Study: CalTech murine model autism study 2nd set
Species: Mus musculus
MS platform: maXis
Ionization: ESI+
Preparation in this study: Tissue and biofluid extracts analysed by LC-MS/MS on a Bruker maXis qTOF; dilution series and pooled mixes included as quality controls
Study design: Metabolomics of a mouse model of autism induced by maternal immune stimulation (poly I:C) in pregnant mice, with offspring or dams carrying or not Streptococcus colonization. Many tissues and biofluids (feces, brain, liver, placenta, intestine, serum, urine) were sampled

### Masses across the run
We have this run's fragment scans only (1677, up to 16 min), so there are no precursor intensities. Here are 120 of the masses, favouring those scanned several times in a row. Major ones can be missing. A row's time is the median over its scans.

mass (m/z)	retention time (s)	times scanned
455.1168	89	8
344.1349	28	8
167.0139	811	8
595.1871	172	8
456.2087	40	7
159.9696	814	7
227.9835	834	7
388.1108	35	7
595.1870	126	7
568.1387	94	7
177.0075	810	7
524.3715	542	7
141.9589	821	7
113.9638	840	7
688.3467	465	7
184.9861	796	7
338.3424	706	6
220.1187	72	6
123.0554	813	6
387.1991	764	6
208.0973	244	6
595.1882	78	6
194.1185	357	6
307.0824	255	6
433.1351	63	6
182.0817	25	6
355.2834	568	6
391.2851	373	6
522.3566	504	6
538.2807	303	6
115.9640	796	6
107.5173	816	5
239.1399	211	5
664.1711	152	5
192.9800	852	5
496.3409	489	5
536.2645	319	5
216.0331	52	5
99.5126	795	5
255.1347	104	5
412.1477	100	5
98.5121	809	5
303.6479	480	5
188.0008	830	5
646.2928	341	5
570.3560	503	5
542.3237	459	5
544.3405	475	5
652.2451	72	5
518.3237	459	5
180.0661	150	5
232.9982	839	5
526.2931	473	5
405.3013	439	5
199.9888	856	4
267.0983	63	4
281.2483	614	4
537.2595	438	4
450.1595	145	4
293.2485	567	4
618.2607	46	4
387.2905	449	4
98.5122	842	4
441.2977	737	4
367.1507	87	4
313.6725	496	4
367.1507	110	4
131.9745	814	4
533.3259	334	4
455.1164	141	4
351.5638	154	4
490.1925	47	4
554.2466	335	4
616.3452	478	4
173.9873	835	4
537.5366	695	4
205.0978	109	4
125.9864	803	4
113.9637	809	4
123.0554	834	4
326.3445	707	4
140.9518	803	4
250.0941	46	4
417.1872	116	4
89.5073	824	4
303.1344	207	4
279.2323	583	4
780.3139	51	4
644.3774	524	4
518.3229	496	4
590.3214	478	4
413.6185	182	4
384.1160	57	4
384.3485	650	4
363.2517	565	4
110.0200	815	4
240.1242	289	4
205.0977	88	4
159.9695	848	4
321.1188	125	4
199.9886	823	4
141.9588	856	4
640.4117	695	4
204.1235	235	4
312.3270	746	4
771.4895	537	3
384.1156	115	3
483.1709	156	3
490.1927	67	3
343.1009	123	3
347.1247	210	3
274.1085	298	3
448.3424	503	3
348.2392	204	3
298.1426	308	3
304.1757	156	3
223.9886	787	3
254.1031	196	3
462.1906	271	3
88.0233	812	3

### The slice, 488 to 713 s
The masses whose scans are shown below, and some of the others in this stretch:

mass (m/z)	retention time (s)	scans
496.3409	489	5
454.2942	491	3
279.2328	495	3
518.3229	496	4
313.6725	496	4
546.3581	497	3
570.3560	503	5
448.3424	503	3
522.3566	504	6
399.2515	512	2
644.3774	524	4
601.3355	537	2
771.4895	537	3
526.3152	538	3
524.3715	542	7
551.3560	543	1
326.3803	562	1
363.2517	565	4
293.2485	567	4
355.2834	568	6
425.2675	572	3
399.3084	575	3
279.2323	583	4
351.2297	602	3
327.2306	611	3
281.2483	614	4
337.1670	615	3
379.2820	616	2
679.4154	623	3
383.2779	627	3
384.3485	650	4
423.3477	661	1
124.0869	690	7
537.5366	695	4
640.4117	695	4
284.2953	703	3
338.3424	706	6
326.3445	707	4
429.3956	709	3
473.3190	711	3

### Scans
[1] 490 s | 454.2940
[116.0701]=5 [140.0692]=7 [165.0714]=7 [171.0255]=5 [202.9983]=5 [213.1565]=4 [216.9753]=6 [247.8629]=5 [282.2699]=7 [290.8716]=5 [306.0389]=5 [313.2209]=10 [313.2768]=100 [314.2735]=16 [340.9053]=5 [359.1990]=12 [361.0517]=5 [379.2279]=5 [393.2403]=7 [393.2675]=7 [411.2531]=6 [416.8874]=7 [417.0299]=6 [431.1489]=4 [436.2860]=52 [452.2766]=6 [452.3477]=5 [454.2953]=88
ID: Composition C21H45NO7P+; not identified further. A better scan would help confirm this.

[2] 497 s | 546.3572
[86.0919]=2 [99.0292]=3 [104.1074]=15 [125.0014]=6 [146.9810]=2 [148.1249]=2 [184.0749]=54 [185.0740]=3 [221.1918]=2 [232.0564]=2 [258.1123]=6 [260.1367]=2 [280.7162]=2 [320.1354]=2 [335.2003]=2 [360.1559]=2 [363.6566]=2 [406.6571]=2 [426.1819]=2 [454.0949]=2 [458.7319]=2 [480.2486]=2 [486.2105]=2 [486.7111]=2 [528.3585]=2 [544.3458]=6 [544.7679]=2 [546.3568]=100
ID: A weak lead: LPC 20:3, C28H52NO7P, [M+H]+.
Peak assignments: m/z 104.1074 C5H14NO+; m/z 184.0749 C12H10NO+; m/z 258.1123 C15H16NO3+; m/z 546.3568 C28H53NO7P+ (precursor)

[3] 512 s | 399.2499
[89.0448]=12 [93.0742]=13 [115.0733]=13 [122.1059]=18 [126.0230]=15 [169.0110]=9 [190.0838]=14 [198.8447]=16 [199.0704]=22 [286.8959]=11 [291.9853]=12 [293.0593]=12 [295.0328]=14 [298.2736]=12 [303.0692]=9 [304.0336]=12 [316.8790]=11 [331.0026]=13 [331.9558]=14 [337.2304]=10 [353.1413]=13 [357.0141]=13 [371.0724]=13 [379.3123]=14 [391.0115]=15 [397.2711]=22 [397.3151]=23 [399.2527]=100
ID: Ion formula probably C18H40O7P+. A better scan would help confirm this. Much of the strong signal is not assigned to this ion.

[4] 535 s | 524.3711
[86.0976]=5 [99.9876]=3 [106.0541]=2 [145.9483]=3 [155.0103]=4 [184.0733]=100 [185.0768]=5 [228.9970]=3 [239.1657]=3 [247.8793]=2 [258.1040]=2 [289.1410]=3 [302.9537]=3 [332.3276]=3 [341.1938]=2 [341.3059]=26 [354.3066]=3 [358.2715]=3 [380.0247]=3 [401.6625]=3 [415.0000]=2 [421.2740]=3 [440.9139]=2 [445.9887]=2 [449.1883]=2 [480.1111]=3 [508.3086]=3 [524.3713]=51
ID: Composition C26H55NO7P+; not identified further. Likely class: Glycerophospholipids.
Peak assignments: m/z 86.0976 C5H12N+; m/z 184.0733 C5H15NO4P+; m/z 341.3059 C21H41O3+; m/z 524.3713 C26H55NO7P+ (precursor)

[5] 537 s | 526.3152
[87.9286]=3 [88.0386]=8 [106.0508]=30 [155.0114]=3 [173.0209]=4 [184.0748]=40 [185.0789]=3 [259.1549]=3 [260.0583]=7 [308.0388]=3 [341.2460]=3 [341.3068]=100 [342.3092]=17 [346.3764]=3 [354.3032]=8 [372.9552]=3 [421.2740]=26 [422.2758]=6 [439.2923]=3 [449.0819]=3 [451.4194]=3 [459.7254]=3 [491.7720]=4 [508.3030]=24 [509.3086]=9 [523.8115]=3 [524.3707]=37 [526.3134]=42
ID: [M+H]+ of LPS 18:0, C24H48NO9P.
Peak assignments: m/z 88.0386 C3H6NO2+; m/z 106.0508 C3H8NO3+; m/z 341.3068 C21H41O3+; m/z 421.2740 C21H42O6P+; m/z 508.3030 C24H47NO8P+ (loss of H2O); m/z 526.3134 C24H49NO9P+ (precursor)

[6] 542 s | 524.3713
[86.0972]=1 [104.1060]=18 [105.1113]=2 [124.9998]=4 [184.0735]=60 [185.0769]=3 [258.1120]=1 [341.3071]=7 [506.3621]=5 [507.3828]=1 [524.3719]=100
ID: Level 3: LPC 18:0 | C26H54NO7P | [M+H]+.
Peak assignments: m/z 124.9998 C2H6O4P+; m/z 184.0735 C5H15NO4P+; m/z 341.3071 C21H41O3+; m/z 506.3621 C26H53NO6P+ (loss of H2O); m/z 524.3719 C26H55NO7P+ (precursor)

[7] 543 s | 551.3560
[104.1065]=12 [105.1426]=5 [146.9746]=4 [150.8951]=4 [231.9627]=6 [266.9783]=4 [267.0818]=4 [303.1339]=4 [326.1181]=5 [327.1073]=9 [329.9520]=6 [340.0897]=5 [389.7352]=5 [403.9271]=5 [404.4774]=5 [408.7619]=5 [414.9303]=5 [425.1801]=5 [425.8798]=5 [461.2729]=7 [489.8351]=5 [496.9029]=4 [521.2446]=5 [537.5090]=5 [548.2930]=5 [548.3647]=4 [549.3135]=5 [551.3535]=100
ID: Ion formula probably C29H52NaO8+. This ion alone may not settle the call.

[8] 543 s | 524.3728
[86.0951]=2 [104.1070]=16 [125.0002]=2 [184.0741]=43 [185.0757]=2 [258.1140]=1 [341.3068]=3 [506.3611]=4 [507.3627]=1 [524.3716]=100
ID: Level 3: LPC 18:0 | C26H54NO7P | [M+H]+.
Peak assignments: m/z 104.1070 C5H14NO+; m/z 125.0002 C2H6O4P+; m/z 184.0741 C5H15NO4P+; m/z 341.3068 C21H41O3+; m/z 506.3611 C26H53NO6P+ (loss of H2O); m/z 524.3716 C26H55NO7P+ (precursor)

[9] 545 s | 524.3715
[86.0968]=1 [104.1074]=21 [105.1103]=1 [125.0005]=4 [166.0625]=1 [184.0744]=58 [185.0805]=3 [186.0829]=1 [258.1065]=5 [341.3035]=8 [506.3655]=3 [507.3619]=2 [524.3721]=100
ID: LPC 18:0, C26H54NO7P, [M+H]+; lysophosphatidylcholine by its class-specific fragments.
Peak assignments: m/z 104.1074 C5H14NO+; m/z 125.0005 C2H6O4P+; m/z 184.0744 C5H15NO4P+; m/z 341.3035 C21H41O3+; m/z 524.3721 C26H55NO7P+ (precursor)

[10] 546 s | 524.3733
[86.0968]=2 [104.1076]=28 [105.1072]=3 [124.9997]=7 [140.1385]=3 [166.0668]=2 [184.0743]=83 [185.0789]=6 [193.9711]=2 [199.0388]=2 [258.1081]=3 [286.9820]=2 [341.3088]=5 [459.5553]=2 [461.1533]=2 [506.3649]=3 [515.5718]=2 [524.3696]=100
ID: Lipid: LPC 18:0 (C26H54NO7P, [M+H]+).
Peak assignments: m/z 104.1076 C5H14NO+; m/z 124.9997 C2H6O4P+; m/z 184.0743 C5H15NO4P+; m/z 524.3696 C26H55NO7P+ (precursor)

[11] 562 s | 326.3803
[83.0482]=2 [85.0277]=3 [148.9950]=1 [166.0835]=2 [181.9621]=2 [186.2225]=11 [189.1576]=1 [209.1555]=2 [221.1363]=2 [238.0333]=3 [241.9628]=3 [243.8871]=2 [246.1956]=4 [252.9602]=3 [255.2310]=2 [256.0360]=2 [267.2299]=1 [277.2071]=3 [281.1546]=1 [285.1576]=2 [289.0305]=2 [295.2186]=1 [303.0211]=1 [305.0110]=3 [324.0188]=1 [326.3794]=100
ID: Ion formula probably C22H48N+. A better scan would help confirm this.

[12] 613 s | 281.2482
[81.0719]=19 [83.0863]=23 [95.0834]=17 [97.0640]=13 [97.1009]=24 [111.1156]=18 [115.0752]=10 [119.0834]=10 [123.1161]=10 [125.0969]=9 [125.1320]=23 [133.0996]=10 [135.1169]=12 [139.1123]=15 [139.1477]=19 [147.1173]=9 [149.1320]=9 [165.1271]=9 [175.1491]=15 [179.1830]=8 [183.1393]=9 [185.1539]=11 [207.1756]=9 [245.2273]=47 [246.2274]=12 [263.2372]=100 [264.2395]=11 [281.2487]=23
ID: Composition C18H33O2+; not identified further. Likely class: Fatty Acyls.
Peak assignments: m/z 83.0863 C6H11+; m/z 97.0640 C6H9O+; m/z 97.1009 C7H13+; m/z 115.0752 C6H11O2+; m/z 123.1161 C9H15+; m/z 125.0969 C8H13O+; m/z 125.1320 C9H17+; m/z 135.1169 C10H15+; m/z 139.1123 C9H15O+; m/z 139.1477 C10H19+; m/z 147.1173 C11H15+; m/z 149.1320 C11H17+; m/z 165.1271 C11H17O+; m/z 183.1393 C11H19O2+ (loss of C7H14); m/z 185.1539 C11H21O2+ (loss of C7H12); m/z 207.1756 C14H23O+ (loss of C4H10O); m/z 245.2273 C18H29+ (loss of 2 H2O); m/z 263.2372 C18H31O+ (loss of H2O); m/z 281.2487 C18H33O2+ (precursor)

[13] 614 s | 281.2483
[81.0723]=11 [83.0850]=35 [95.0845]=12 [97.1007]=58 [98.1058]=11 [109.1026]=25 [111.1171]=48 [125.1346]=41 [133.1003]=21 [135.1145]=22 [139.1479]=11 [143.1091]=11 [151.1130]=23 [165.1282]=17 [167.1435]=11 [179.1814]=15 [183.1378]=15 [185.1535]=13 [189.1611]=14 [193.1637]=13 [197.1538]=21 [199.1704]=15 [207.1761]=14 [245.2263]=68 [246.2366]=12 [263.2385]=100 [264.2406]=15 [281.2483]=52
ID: Composition C18H33O2+; not identified further. Likely class: Fatty Acyls.
Peak assignments: m/z 83.0850 C6H11+; m/z 97.1007 C7H13+; m/z 111.1171 C8H15+; m/z 133.1003 C10H13+; m/z 139.1479 C10H19+; m/z 151.1130 C10H15O+; m/z 165.1282 C11H17O+; m/z 167.1435 C11H19O+; m/z 183.1378 C11H19O2+ (loss of C7H14); m/z 185.1535 C11H21O2+ (loss of C7H12); m/z 197.1538 C12H21O2+ (loss of C6H12); m/z 199.1704 C12H23O2+ (loss of C6H10); m/z 245.2263 C18H29+ (loss of 2 H2O); m/z 263.2385 C18H31O+ (loss of H2O); m/z 281.2483 C18H33O2+ (precursor)

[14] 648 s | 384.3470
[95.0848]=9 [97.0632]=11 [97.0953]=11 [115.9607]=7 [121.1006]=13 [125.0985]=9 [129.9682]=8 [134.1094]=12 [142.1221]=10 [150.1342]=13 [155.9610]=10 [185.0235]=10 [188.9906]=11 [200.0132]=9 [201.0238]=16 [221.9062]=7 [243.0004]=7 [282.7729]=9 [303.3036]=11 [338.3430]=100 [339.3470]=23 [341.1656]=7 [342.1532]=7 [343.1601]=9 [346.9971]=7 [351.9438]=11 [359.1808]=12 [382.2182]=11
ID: Composition C23H46NO3+; not identified further.
Peak assignments: m/z 95.0848 C7H11+; m/z 121.1006 C9H13+; m/z 134.1094 C10H14+•; m/z 142.1221 C8H16NO+; m/z 303.3036 C22H39+; m/z 338.3430 C22H44NO+ (loss of CH2O2)

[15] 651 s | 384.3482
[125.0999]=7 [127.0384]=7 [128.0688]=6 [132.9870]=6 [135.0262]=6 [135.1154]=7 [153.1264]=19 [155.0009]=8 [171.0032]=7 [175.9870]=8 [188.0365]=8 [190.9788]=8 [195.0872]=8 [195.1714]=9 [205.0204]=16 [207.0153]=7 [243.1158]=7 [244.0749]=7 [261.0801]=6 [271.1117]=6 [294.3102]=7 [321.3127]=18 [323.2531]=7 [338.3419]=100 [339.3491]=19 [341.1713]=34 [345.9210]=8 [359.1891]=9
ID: Composition C23H46NO3+; not identified further.
Peak assignments: m/z 127.0384 C6H7O3+; m/z 338.3419 C22H44NO+ (loss of CH2O2)

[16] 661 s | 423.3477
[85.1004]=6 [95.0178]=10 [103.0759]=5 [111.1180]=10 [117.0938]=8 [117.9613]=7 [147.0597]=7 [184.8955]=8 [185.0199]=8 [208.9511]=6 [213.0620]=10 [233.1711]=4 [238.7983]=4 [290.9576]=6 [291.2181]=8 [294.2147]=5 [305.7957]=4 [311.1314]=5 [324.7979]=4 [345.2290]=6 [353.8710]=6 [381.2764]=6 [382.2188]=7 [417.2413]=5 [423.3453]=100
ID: Ion formula probably C24H48NaO4+. This ion alone may not settle the call.

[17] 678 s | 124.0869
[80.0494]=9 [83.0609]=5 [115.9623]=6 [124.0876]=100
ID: Composition C6H10N3+; not identified further.
Peak assignments: m/z 80.0494 C5H6N+ (loss of CH4N2); m/z 83.0609 C4H7N2+ (loss of C2H3N); m/z 124.0876 C6H10N3+ (precursor)

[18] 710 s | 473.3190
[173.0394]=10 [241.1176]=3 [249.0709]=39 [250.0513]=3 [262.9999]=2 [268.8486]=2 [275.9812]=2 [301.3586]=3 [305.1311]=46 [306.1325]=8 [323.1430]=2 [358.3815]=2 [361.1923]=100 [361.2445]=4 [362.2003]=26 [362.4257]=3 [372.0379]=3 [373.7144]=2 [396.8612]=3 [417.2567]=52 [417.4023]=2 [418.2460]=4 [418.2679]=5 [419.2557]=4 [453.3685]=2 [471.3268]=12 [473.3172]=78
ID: Ion C29H46O3P+, likely [M+H]+ of C29H45O3P; structure open. Likely class: Benzene and substituted derivatives.
Peak assignments: m/z 305.1311 C17H22O3P+; m/z 361.1923 C21H30O3P+; m/z 362.2003 C21H31O3P+•; m/z 417.2567 C25H38O3P+ (loss of C4H8); m/z 473.3172 C29H46O3P+ (precursor)
Ranked candidates for C29H45O3P [M+H]+: 0.25 CC(C)(C)c1ccc(OP(C)(=O)Oc2ccc(C(C)(C)C)cc2C(C)(C)C)c(C(C)(C)C)c1; 0.14 bis(2,4-ditert-butylphenyl) methyl phosphite, COP(Oc1ccc(C(C)(C)C)cc1C(C)(C)C)Oc1ccc(C(C)(C)C)cc1C(C)(C)C; 0.11 Cc1cc(C(C)(C)C)c(OP(O)Oc2ccc(C(C)(C)C)cc2C(C)(C)C)c(C(C)(C)C)c1; 0.50 something else

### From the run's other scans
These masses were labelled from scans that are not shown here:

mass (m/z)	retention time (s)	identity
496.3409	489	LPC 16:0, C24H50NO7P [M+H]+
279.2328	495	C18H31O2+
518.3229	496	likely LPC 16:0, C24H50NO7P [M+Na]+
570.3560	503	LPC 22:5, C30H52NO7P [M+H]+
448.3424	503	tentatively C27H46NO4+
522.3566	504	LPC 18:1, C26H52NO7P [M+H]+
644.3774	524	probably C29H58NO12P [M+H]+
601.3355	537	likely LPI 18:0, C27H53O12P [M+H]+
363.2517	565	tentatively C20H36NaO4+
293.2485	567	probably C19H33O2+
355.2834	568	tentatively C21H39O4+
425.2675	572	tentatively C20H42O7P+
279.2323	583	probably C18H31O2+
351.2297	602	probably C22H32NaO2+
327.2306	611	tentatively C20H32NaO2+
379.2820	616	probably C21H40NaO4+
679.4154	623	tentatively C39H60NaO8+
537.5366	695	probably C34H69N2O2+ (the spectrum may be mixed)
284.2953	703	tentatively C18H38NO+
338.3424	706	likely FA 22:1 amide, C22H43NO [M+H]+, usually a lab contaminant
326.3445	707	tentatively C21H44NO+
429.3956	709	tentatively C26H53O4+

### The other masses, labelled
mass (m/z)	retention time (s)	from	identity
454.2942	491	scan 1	probably C21H45NO7P+
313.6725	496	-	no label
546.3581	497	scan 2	tentatively LPC 20:3, C28H52NO7P [M+H]+
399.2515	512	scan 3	tentatively C18H40O7P+ (the spectrum may be mixed)
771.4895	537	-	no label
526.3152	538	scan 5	LPS 18:0, C24H48NO9P [M+H]+
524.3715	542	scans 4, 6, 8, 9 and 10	LPC 18:0, C26H54NO7P [M+H]+
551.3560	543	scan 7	tentatively C29H52NaO8+
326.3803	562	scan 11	tentatively C22H48N+
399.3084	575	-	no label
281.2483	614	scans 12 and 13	C18H33O2+
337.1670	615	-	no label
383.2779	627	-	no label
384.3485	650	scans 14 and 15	C23H46NO3+
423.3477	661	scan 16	tentatively C24H48NaO4+
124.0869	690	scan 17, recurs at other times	C6H10N3+ (perhaps background, or a peak's tail)
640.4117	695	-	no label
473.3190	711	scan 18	probably C29H45O3P [M+H]+